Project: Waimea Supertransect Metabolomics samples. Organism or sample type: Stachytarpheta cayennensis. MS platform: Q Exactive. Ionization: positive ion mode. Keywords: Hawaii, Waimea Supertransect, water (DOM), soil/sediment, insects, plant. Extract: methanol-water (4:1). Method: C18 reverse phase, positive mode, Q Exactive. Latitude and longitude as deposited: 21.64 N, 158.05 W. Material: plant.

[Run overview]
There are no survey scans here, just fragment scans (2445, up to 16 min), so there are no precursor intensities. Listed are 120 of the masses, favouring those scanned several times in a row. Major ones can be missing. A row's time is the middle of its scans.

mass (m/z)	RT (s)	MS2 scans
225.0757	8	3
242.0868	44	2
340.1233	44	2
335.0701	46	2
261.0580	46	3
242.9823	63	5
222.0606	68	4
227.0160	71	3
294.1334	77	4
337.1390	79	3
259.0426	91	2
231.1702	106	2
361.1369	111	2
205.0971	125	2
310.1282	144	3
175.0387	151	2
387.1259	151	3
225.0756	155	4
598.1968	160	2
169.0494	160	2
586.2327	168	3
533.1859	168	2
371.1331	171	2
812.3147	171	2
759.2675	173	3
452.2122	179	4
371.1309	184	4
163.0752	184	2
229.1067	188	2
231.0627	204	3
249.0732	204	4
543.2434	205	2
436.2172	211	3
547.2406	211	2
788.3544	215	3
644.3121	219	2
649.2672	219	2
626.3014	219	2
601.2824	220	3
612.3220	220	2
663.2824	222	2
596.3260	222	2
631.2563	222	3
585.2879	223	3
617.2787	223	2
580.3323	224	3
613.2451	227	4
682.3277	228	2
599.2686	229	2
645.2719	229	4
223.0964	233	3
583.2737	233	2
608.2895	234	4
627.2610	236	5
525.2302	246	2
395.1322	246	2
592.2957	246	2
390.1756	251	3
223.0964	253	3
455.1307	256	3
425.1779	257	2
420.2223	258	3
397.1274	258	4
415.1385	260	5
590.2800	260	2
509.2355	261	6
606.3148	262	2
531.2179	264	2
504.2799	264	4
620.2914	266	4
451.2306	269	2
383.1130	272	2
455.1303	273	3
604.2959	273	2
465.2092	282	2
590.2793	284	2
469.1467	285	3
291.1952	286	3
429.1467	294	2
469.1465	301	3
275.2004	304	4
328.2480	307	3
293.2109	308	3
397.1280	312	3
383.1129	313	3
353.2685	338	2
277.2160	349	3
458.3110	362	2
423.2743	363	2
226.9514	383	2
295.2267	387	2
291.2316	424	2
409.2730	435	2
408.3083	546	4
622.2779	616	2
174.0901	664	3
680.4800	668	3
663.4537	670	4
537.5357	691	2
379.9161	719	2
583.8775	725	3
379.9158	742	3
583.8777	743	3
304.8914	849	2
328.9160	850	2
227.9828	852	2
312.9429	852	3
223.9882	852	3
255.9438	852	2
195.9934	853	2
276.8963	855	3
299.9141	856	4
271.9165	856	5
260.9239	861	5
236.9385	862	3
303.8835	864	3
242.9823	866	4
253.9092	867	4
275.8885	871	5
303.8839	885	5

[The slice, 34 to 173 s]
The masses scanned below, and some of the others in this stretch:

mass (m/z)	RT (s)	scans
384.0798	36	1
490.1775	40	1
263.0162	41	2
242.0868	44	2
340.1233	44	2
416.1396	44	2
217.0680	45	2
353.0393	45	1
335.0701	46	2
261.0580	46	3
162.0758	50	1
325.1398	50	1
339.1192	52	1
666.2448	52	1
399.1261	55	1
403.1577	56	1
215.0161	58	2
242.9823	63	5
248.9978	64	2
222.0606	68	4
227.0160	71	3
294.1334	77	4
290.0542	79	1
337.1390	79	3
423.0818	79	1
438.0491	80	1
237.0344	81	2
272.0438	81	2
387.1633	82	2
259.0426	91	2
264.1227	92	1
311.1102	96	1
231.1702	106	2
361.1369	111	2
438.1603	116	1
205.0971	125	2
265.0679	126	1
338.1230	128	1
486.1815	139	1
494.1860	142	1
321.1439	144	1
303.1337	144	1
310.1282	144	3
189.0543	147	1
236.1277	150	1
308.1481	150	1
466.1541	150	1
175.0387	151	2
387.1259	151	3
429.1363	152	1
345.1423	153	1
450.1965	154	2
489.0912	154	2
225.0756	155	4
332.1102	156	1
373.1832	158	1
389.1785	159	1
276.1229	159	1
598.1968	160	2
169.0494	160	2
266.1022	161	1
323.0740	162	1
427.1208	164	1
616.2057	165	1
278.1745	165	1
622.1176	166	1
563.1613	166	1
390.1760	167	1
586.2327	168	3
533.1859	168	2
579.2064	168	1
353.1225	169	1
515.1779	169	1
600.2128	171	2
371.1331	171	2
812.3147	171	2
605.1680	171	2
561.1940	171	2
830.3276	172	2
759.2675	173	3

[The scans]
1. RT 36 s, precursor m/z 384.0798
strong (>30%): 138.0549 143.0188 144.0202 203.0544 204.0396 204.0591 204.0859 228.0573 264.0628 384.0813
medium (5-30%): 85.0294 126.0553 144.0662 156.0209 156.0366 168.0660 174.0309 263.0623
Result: Low-mass fragments fit 168.0660 C8H10NO3+, 144.0662 C6H10NO3+, 138.0549 C7H8NO2+, 126.0553 C6H8NO2+. No formula scored well. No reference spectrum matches.

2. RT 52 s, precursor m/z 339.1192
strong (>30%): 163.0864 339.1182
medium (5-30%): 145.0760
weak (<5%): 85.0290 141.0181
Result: Best ion formula, uncertain: C15H19N2O7+. This scan alone may not settle the call.
Annotated peaks: 85.0290 = C4H5O2+ | 145.0760 = C9H9N2+ loss of C6H10O7 | 163.0864 = C9H11N2O+ loss of C6H8O6 | 339.1182 = C15H19N2O7+ (precursor)

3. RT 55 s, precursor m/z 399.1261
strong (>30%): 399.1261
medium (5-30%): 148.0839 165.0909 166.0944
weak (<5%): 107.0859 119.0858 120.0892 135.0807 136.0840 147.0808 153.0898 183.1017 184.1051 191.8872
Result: Best ion formula, uncertain: C16H24NaO10+. Another ion of the same compound would help confirm this.

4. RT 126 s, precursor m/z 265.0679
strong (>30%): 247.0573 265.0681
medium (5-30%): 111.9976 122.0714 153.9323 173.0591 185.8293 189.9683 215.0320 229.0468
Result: C11H14NaO6+; most likely C11H14O6 as [M+Na]+. No structure assigned.
Candidates for C11H14O6 [M+Na]+, with the chance of each: COC(=O)C1=COC(O)C2C(C)=CC(O)C12O (11%) | COC(=O)C1=COC(O)C2C1C=CC2(O)CO (6%) | COC(=O)C1=COC(O)=C2C(C)(O)CCC12O (4%) | COC(=O)C1=COC(O)C2C(CO)=CCC12O (in silico) (4%) | not listed (75%)
Annotated peaks: 173.0591 = C11H9O2+ | 247.0573 = C11H12NaO5+ loss of H2O | 265.0681 = C11H14NaO6+ (precursor)

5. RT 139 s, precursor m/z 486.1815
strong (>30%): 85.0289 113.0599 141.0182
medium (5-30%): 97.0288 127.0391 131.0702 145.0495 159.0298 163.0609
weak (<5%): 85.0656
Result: C18H32NO14+; most likely C18H28O14 as [M+NH4]+. No structure assigned.
Annotated peaks: 85.0289 = C4H5O2+ | 85.0656 = C5H9O+ | 97.0288 = C5H5O2+ | 113.0599 = C6H9O2+ | 127.0391 = C6H7O3+ | 131.0702 = C6H11O3+ | 141.0182 = C6H5O4+ | 145.0495 = C6H9O4+ | 159.0298 = C6H7O5+ | 163.0609 = C6H11O5+

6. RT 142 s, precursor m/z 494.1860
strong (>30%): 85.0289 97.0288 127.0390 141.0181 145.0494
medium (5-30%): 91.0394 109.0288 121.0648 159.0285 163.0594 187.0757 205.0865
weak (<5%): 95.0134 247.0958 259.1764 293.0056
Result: C20H32NO13+; most likely C20H28O13 as [M+NH4]+. No structure assigned.
Annotated peaks: 85.0289 = C4H5O2+ | 91.0394 = C3H7O3+ | 97.0288 = C5H5O2+ | 109.0288 = C6H5O2+ | 121.0648 = C8H9O+ | 127.0390 = C6H7O3+ | 141.0181 = C6H5O4+ | 145.0494 = C6H9O4+ | 159.0285 = C6H7O5+ | 163.0594 = C6H11O5+ | 187.0757 = C12H11O2+ | 205.0865 = C12H13O3+ | 247.0958 = C14H15O4+

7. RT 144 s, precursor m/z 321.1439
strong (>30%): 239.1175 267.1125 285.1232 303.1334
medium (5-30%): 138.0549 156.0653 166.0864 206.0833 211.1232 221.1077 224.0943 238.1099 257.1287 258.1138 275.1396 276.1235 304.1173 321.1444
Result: [M+H]+ of C16H20N2O5; a weak lead is Cc1ncc(CO)c(Cc2nc(C)c(O)c(CO)c2CO)c1O or something close to it.
Candidates for C16H20N2O5 [M+H]+, with the chance of each: Cc1ncc(CO)c(Cc2nc(C)c(O)c(CO)c2CO)c1O (32%) | Cc1ncc(CO)c(CO)c1Oc1c(C)ncc(CO)c1CO (5%) | Cc1ncc(Cc2nc(C)c(O)c(CO)c2CO)c(CO)c1O (4%) | not listed (59%)
Annotated peaks: 138.0549 = C7H8NO2+ loss of C9H13NO3 | 156.0653 = C7H10NO3+ loss of C9H11NO2 | 166.0864 = C9H12NO2+ loss of C7H9NO3 | 206.0833 = C14H10N2+• | 211.1232 = C14H15N2+ loss of C2H6O5 | 221.1077 = C15H13N2+ | 239.1175 = C15H15N2O+ | 257.1287 = C15H17N2O2+ loss of CH2O2 + H2O | 267.1125 = C16H15N2O2+ loss of 3 H2O | 275.1396 = C15H19N2O3+ loss of CH2O2 | 276.1235 = C15H18NO4+ loss of CH3NO | 285.1232 = C16H17N2O3+ loss of 2 H2O | 303.1334 = C16H19N2O4+ loss of H2O | 304.1173 = C16H18NO5+ loss of NH3 | 321.1444 = C16H21N2O5+ (precursor)

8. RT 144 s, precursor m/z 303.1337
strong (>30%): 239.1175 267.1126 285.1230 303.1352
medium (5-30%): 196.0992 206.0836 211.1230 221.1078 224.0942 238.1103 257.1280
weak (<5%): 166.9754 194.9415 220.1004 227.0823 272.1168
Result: Elutes with scan 7, and the two masses fit one molecule, C16H20N2O5, as [M+H]+ there and [M+H-H2O]+ here. That would make the ion C16H19N2O4+.
Annotated peaks: 206.0836 = C14H10N2+• | 211.1230 = C14H15N2+ loss of C2H4O4 | 221.1078 = C15H13N2+ | 239.1175 = C15H15N2O+ loss of CH2O2 + H2O | 257.1280 = C15H17N2O2+ loss of CH2O2 | 267.1126 = C16H15N2O2+ loss of 2 H2O | 285.1230 = C16H17N2O3+ loss of H2O | 303.1352 = C16H19N2O4+ (precursor)

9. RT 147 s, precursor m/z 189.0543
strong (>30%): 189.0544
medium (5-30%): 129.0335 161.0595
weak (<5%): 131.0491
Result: The ion is C11H9O3+.
Annotated peaks: 129.0335 = C9H5O+ loss of C2H4O2 | 131.0491 = C9H7O+ loss of C2H2O2 | 161.0595 = C10H9O2+ loss of CO | 189.0544 = C11H9O3+ (precursor)

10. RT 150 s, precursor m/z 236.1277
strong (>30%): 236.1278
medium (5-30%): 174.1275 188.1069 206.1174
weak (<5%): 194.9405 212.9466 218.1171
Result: C13H18NO3+; most likely C13H17NO3 as [M+H]+. No structure assigned.
Annotated peaks: 174.1275 = C12H16N+ loss of CH2O3 | 188.1069 = C12H14NO+ loss of CH4O2 | 206.1174 = C12H16NO2+ loss of CH2O | 218.1171 = C13H16NO2+ loss of H2O | 236.1278 = C13H18NO3+ (precursor)

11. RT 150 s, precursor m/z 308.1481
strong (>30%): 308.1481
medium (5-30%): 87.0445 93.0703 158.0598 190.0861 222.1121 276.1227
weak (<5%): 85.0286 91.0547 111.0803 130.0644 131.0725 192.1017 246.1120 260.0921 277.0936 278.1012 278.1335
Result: The ion is C16H22NO5+.
Annotated peaks: 87.0445 = C4H7O2+ | 91.0547 = C7H7+ | 93.0703 = C7H9+ | 111.0803 = C7H11O+ loss of C9H11NO4 | 158.0598 = C10H8NO+ loss of C6H14O4 | 190.0861 = C11H12NO2+ loss of C5H10O3 | 192.1017 = C11H14NO2+ loss of C5H8O3 | 222.1121 = C12H16NO3+ loss of C4H6O2 | 246.1120 = C14H16NO3+ loss of C2H6O2 | 276.1227 = C15H18NO4+ loss of CH4O | 308.1481 = C16H22NO5+ (precursor)

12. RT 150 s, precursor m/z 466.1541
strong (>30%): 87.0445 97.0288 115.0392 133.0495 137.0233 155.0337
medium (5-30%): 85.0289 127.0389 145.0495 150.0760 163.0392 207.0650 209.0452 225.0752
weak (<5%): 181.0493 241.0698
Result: The ion is C18H28NO13+.
Annotated peaks: 85.0289 = C4H5O2+ | 87.0445 = C4H7O2+ | 97.0288 = C5H5O2+ | 115.0392 = C5H7O3+ | 127.0389 = C6H7O3+ | 133.0495 = C5H9O4+ | 137.0233 = C7H5O3+ | 145.0495 = C6H9O4+ | 150.0760 = C5H12NO4+ | 155.0337 = C7H7O4+ | 163.0392 = C9H7O3+ | 207.0650 = C11H11O4+ | 209.0452 = C10H9O5+ | 225.0752 = C11H13O5+

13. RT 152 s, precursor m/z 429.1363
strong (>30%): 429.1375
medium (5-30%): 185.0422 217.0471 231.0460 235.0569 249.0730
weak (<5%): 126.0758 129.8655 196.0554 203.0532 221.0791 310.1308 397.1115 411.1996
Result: C17H26NaO11+; most likely C17H26O11 as [M+Na]+. No structure assigned. Likely class: Prenol lipids.
Candidates for C17H26O11 [M+Na]+, with the chance of each: Ipolamiide, COC(=O)C1=COC(OC2OC(CO)C(O)C(O)C2O)C2C(C)(O)CCC12O (5%) | COC(=O)C1=COC(OC2OC(CO)C(O)C(O)C2O)C2C(C)C(O)CC12O (4%) | 5,9-epi-penstemoside, COC(=O)C1=COC(OC2OC(CO)C(O)C(O)C2O)C2C(C)CC(O)C12O (3%) | not listed (88%)
Annotated peaks: 185.0422 = C6H10NaO5+ | 203.0532 = C6H12NaO6+ | 217.0471 = C10H10NaO4+ | 221.0791 = C10H14NaO4+ | 249.0730 = C11H14NaO5+ loss of C6H12O6 | 397.1115 = C16H22NaO10+ loss of CH4O | 429.1375 = C17H26NaO11+ (precursor)

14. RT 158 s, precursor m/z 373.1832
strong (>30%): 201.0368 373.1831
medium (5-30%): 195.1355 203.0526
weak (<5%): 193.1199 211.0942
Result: C16H30NaO8+; most likely C16H30O8 as [M+Na]+. No structure assigned.
Annotated peaks: 193.1199 = C10H18NaO2+ loss of C6H12O6 | 195.1355 = C10H20NaO2+ loss of C6H10O6 | 201.0368 = C6H10NaO6+ loss of C10H20O2 | 203.0526 = C6H12NaO6+ loss of C10H18O2 | 373.1831 = C16H30NaO8+ (precursor)

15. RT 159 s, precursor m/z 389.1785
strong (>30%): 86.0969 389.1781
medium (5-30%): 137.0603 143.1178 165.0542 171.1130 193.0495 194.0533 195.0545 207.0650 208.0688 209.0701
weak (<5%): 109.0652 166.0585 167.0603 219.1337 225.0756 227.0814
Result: Low-mass fragments fit 171.1130 C8H15N2O2+, 143.1178 C7H15N2O+, 137.0603 C8H9O2+, 109.0652 C7H9O+, 86.0969 C5H12N+. Commonly read as 86.0969 (leucine or isoleucine immonium), though other structures fit. No formula scored well. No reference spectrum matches.

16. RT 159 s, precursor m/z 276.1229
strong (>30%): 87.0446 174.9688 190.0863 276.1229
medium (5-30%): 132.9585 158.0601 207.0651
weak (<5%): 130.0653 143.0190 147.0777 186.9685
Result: The ion is C15H18NO4+.
Annotated peaks: 87.0446 = C4H7O2+ loss of C11H11NO2 | 158.0601 = C10H8NO+ loss of C5H10O3 | 190.0863 = C11H12NO2+ loss of C4H6O2 | 207.0651 = C11H11O4+ loss of C4H7N | 276.1229 = C15H18NO4+ (precursor)

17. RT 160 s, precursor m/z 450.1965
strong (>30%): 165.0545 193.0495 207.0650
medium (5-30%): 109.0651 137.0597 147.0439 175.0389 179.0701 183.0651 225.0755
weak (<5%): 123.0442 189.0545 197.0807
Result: C19H32NO11+; most likely C19H28O11 as [M+NH4]+. No structure assigned.
Candidates for C19H28O11 [M+NH4]+, with the chance of each: CCOC1C=C(CO)C2C(OC3OC(CO)C(O)C(O)C3O)OC=C(C(=O)OC)C12 (16%) | CCOC1C=C(C)C2C(OC3OC(CO)C(O)C(O)C3O)OC=C(C(=O)OC)C12O (11%) | CCOC1C2C(C(=O)OC)=COC(OC3OC(CO)C(O)C(O)C3O)C2C2(C)OC12 (in silico) (6%) | CC=C1C(OC2OC(CO)C(O)C(O)C2O)OC=C(C(=O)OC)C1CC(=O)OCC (6%) | not listed (61%)
Annotated peaks: 109.0651 = C7H9O+ | 123.0442 = C7H7O2+ | 137.0597 = C8H9O2+ | 147.0439 = C9H7O2+ | 165.0545 = C9H9O3+ | 175.0389 = C10H7O3+ | 179.0701 = C10H11O3+ | 183.0651 = C9H11O4+ | 193.0495 = C10H9O4+ | 197.0807 = C10H13O4+ | 207.0650 = C11H11O4+ | 225.0755 = C11H13O5+

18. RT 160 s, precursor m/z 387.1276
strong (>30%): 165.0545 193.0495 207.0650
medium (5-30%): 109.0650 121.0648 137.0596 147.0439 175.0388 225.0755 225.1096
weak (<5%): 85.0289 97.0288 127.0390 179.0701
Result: Best ion formula, uncertain: C17H23O10+.
Annotated peaks: 109.0650 = C7H9O+ | 121.0648 = C8H9O+ | 127.0390 = C6H7O3+ | 137.0596 = C8H9O2+ | 147.0439 = C9H7O2+ | 165.0545 = C9H9O3+ | 175.0388 = C10H7O3+ | 179.0701 = C10H11O3+ | 193.0495 = C10H9O4+ loss of C7H14O6 | 207.0650 = C11H11O4+ loss of C6H12O6 | 225.0755 = C11H13O5+ loss of C6H10O5

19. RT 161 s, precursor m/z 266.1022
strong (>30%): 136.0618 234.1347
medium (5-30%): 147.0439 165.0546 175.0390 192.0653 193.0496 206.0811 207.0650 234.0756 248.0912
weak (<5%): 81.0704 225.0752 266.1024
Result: The ion is C13H16NO5+. Another ion of the same compound would help confirm this.

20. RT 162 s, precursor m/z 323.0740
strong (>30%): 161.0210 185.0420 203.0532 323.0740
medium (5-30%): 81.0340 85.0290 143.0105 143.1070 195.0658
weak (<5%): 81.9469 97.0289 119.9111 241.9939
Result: C13H16NaO8+; most likely C13H16O8 as [M+Na]+. No structure assigned. Likely class: Organooxygen compounds.
Candidates for C13H16O8 [M+Na]+, with the chance of each: Benzoic acid + 1O, O-Hex, O=C(O)c1ccccc1OC1OC(CO)C(O)C(O)C1O (10%) | glucosyl salicylate, O=C(OC1OC(CO)C(O)C(O)C1O)c1ccccc1O (7%) | not listed (83%)
Annotated peaks: 81.0340 = C5H5O+ | 85.0290 = C4H5O2+ | 97.0289 = C5H5O2+ | 143.0105 = C7H4NaO2+ loss of C6H12O6 | 161.0210 = C7H6NaO3+ loss of C6H10O5 | 185.0420 = C6H10NaO5+ loss of C7H6O3 | 195.0658 = C10H11O4+ loss of C3H5NaO4 | 203.0532 = C6H12NaO6+ loss of C7H4O2 | 323.0740 = C13H16NaO8+ (precursor)

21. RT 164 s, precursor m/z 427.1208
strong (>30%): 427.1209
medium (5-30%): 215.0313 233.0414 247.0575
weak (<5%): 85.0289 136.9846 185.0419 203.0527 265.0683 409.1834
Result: C17H24O11, [M+Na]+: Theviridoside or an isomer (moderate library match). O=C(OC)C1=COC(OC2OC(CO)C(O)C(O)C2O)C2C(CO)=CCC12O.
Annotated peaks: 185.0419 = C6H10NaO5+ | 203.0527 = C6H12NaO6+ | 215.0313 = C10H8NaO4+ | 233.0414 = C10H10NaO5+ loss of C7H14O6 | 247.0575 = C11H12NaO5+ loss of C6H12O6 | 265.0683 = C11H14NaO6+ loss of C6H10O5 | 427.1209 = C17H24NaO11+ (precursor)

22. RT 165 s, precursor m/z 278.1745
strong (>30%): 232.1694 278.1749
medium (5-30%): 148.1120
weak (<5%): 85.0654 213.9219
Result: The ion is C16H24NO3+.
Annotated peaks: 85.0654 = C5H9O+ loss of C11H15NO2 | 148.1120 = C10H14N+ loss of C6H10O3 | 232.1694 = C15H22NO+ loss of CH2O2 | 278.1749 = C16H24NO3+ (precursor)

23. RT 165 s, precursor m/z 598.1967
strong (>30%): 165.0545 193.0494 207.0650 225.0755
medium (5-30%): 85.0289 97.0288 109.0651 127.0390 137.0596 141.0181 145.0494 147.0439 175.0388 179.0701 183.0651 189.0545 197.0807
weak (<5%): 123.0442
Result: C23H36NO17+; most likely C23H32O17 as [M+NH4]+. No structure assigned.
Annotated peaks: 85.0289 = C4H5O2+ | 97.0288 = C5H5O2+ | 109.0651 = C7H9O+ | 123.0442 = C7H7O2+ | 127.0390 = C6H7O3+ | 137.0596 = C8H9O2+ | 141.0181 = C6H5O4+ | 145.0494 = C6H9O4+ | 147.0439 = C9H7O2+ | 165.0545 = C9H9O3+ | 175.0388 = C10H7O3+ | 179.0701 = C10H11O3+ | 183.0651 = C9H11O4+ | 189.0545 = C11H9O3+ | 193.0494 = C10H9O4+ | 197.0807 = C10H13O4+ | 207.0650 = C11H11O4+ | 225.0755 = C11H13O5+

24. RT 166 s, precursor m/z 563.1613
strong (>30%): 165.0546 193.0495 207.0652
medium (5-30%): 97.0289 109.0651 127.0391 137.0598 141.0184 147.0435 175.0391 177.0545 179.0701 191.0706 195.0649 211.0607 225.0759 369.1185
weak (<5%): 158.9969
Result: The ion is C23H31O16+.
Annotated peaks: 97.0289 = C5H5O2+ | 109.0651 = C7H9O+ | 127.0391 = C6H7O3+ | 137.0598 = C8H9O2+ | 141.0184 = C6H5O4+ | 147.0435 = C9H7O2+ | 165.0546 = C9H9O3+ | 175.0391 = C10H7O3+ | 177.0545 = C10H9O3+ | 179.0701 = C10H11O3+ | 191.0706 = C11H11O3+ | 193.0495 = C10H9O4+ | 195.0649 = C10H11O4+ | 207.0652 = C11H11O4+ | 211.0607 = C10H11O5+ | 225.0759 = C11H13O5+ | 369.1185 = C17H21O9+ loss of C6H10O7

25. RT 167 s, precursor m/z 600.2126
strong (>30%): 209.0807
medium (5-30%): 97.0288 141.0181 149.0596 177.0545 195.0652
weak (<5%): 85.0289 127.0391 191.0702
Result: The ion is C23H38NO17+.
Annotated peaks: 97.0288 = C5H5O2+ | 141.0181 = C6H5O4+ | 149.0596 = C9H9O2+ | 177.0545 = C10H9O3+ | 191.0702 = C11H11O3+ | 195.0652 = C10H11O4+ | 209.0807 = C11H13O4+

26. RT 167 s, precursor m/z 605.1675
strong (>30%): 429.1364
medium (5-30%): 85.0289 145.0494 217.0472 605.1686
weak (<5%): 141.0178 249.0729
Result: C23H34NaO17+; most likely C23H34O17 as [M+Na]+. No structure assigned.
Annotated peaks: 85.0289 = C4H5O2+ | 141.0178 = C6H5O4+ | 145.0494 = C6H9O4+ | 217.0472 = C10H10NaO4+ | 249.0729 = C11H14NaO5+ | 429.1364 = C17H26NaO11+ loss of C6H8O6 | 605.1686 = C23H34NaO17+ (precursor)

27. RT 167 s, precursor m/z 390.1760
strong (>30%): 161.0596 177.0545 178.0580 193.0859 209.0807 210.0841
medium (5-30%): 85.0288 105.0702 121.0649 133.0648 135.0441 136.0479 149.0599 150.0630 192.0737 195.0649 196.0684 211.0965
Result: C17H28NO9+; most likely C17H24O9 as [M+NH4]+. No structure assigned.
Candidates for C17H24O9 [M+NH4]+, with the chance of each: Syringin, COc1cc(C=CCO)cc(OC)c1OC1OC(CO)C(O)C(O)C1O (24%) | not listed (76%)
Annotated peaks: 85.0288 = C4H5O2+ | 105.0702 = C8H9+ | 121.0649 = C8H9O+ | 133.0648 = C9H9O+ | 135.0441 = C8H7O2+ | 149.0599 = C9H9O2+ | 161.0596 = C10H9O2+ | 177.0545 = C10H9O3+ | 193.0859 = C11H13O3+ loss of C6H15NO6 | 195.0649 = C10H11O4+ loss of C7H17NO5 | 209.0807 = C11H13O4+ loss of C6H15NO5 | 211.0965 = C11H15O4+ loss of C6H13NO5

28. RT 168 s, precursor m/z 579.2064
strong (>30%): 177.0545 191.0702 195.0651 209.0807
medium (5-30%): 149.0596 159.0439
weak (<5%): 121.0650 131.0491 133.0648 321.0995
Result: The ion is C28H35O13+.
Annotated peaks: 131.0491 = C9H7O+ | 149.0596 = C9H9O2+ | 159.0439 = C10H7O2+ | 177.0545 = C10H9O3+ | 191.0702 = C11H11O3+ | 195.0651 = C10H11O4+ | 209.0807 = C11H13O4+

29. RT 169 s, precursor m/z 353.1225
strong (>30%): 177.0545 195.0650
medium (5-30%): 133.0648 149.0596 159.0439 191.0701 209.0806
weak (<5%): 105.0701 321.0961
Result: The ion is C17H21O8+.
Annotated peaks: 105.0701 = C8H9+ | 133.0648 = C9H9O+ | 149.0596 = C9H9O2+ | 159.0439 = C10H7O2+ loss of C7H14O6 | 177.0545 = C10H9O3+ loss of C7H12O5 | 191.0701 = C11H11O3+ loss of C6H10O5 | 195.0650 = C10H11O4+ loss of C7H10O4 | 209.0806 = C11H13O4+ loss of C6H8O4 | 321.0961 = C16H17O7+ loss of CH4O

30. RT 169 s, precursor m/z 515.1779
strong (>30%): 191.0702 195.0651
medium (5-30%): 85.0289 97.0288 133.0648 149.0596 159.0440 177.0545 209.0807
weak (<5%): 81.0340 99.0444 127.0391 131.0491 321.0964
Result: The ion is C23H31O13+.
Annotated peaks: 81.0340 = C5H5O+ | 85.0289 = C4H5O2+ | 97.0288 = C5H5O2+ | 127.0391 = C6H7O3+ | 131.0491 = C9H7O+ | 133.0648 = C9H9O+ | 149.0596 = C9H9O2+ | 159.0440 = C10H7O2+ | 177.0545 = C10H9O3+ | 191.0702 = C11H11O3+ | 195.0651 = C10H11O4+ | 209.0807 = C11H13O4+

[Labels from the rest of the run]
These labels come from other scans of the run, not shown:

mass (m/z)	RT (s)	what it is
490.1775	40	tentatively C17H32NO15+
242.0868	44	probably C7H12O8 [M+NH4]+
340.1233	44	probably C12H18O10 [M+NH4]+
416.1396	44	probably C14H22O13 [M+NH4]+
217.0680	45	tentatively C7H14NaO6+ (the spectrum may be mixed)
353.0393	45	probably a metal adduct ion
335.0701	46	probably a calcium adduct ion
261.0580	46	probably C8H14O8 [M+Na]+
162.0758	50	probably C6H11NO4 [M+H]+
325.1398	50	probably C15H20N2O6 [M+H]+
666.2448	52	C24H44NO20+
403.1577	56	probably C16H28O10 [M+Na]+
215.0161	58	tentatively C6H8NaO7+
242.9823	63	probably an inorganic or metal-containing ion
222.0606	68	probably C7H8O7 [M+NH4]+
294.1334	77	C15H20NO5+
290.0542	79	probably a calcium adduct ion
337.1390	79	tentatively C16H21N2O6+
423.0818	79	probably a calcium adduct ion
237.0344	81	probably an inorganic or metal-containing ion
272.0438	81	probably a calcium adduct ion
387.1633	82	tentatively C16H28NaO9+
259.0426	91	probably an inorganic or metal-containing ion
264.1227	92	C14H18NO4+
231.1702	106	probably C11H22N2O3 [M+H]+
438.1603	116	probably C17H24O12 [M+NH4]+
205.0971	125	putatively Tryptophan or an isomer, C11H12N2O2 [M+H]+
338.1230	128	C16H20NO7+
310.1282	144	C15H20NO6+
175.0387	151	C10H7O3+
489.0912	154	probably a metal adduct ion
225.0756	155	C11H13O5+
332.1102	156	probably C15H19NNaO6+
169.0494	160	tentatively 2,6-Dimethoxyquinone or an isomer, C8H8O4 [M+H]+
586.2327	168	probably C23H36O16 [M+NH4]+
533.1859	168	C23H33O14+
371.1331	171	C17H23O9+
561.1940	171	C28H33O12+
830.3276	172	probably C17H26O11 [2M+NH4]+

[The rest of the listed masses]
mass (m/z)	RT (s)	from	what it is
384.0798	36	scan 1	unknown
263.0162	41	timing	probably [M+K]+ of the molecule that gives 242.0868 (C7H12O8)
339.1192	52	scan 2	tentatively C15H19N2O7+
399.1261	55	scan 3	tentatively C16H24NaO10+
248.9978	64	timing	probably [M+2Na-H]+ of the molecule that gives 222.0606 (C7H8O7)
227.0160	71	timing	probably [M+Na]+ of the molecule that gives 222.0606 (C7H8O7)
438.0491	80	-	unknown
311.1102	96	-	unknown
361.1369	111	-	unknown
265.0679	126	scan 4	probably C11H14O6 [M+Na]+
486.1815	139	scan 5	probably C18H28O14 [M+NH4]+
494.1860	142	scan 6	probably C20H28O13 [M+NH4]+
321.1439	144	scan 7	tentatively Cc1ncc(CO)c(Cc2nc(C)c(O)c(CO)c2CO)c1O or an isomer, C16H20N2O5 [M+H]+
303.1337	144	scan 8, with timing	probably [M+H-H2O]+ of the molecule that gives 321.1439 (tentatively Cc1ncc(CO)c(Cc2nc(C)c(O)c(CO)c2CO)c1O or an isomer)
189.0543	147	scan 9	C11H9O3+
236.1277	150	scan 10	probably C13H17NO3 [M+H]+
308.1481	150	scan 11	C16H22NO5+
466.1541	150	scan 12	C18H28NO13+
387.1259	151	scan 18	tentatively C17H23O10+
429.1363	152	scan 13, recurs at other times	probably C17H26O11 [M+Na]+ (perhaps background, or a peak's tail)
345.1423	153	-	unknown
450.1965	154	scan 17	probably C19H28O11 [M+NH4]+
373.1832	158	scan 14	probably C16H30O8 [M+Na]+
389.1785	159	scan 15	unknown
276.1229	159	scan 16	C15H18NO4+
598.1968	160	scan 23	probably C23H32O17 [M+NH4]+
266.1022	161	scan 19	probably C13H16NO5+
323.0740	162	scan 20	probably C13H16O8 [M+Na]+
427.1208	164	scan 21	tentatively Theviridoside or an isomer, C17H24O11 [M+Na]+
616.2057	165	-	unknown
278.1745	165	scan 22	C16H24NO3+
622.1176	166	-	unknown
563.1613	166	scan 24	C23H31O16+
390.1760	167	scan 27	probably C17H24O9 [M+NH4]+
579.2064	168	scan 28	C28H35O13+
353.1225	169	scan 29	C17H21O8+
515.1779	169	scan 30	C23H31O13+
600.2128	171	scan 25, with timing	probably [M+NH4]+ of the molecule that gives 605.1680 (C23H34O17)
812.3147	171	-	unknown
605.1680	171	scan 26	probably C23H34O17 [M+Na]+
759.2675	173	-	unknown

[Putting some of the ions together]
- At 44 s, 2 masses probably come from one molecule, C7H12O8: 242.0868 [M+NH4]+ and 263.0162 [M+K]+.
- At 68 s, 3 masses probably come from one molecule, C7H8O7: 222.0606 [M+NH4]+, 227.0160 [M+Na]+ and 248.9978 [M+2Na-H]+.
- At 144 s, 2 masses probably come from one molecule, tentatively Cc1ncc(CO)c(Cc2nc(C)c(O)c(CO)c2CO)c1O or an isomer (C16H20N2O5): 321.1439 [M+H]+ and 303.1337 [M+H-H2O]+.
- At 171 s, 2 masses probably come from one molecule, C23H34O17: 605.1680 [M+Na]+ and 600.2128 [M+NH4]+.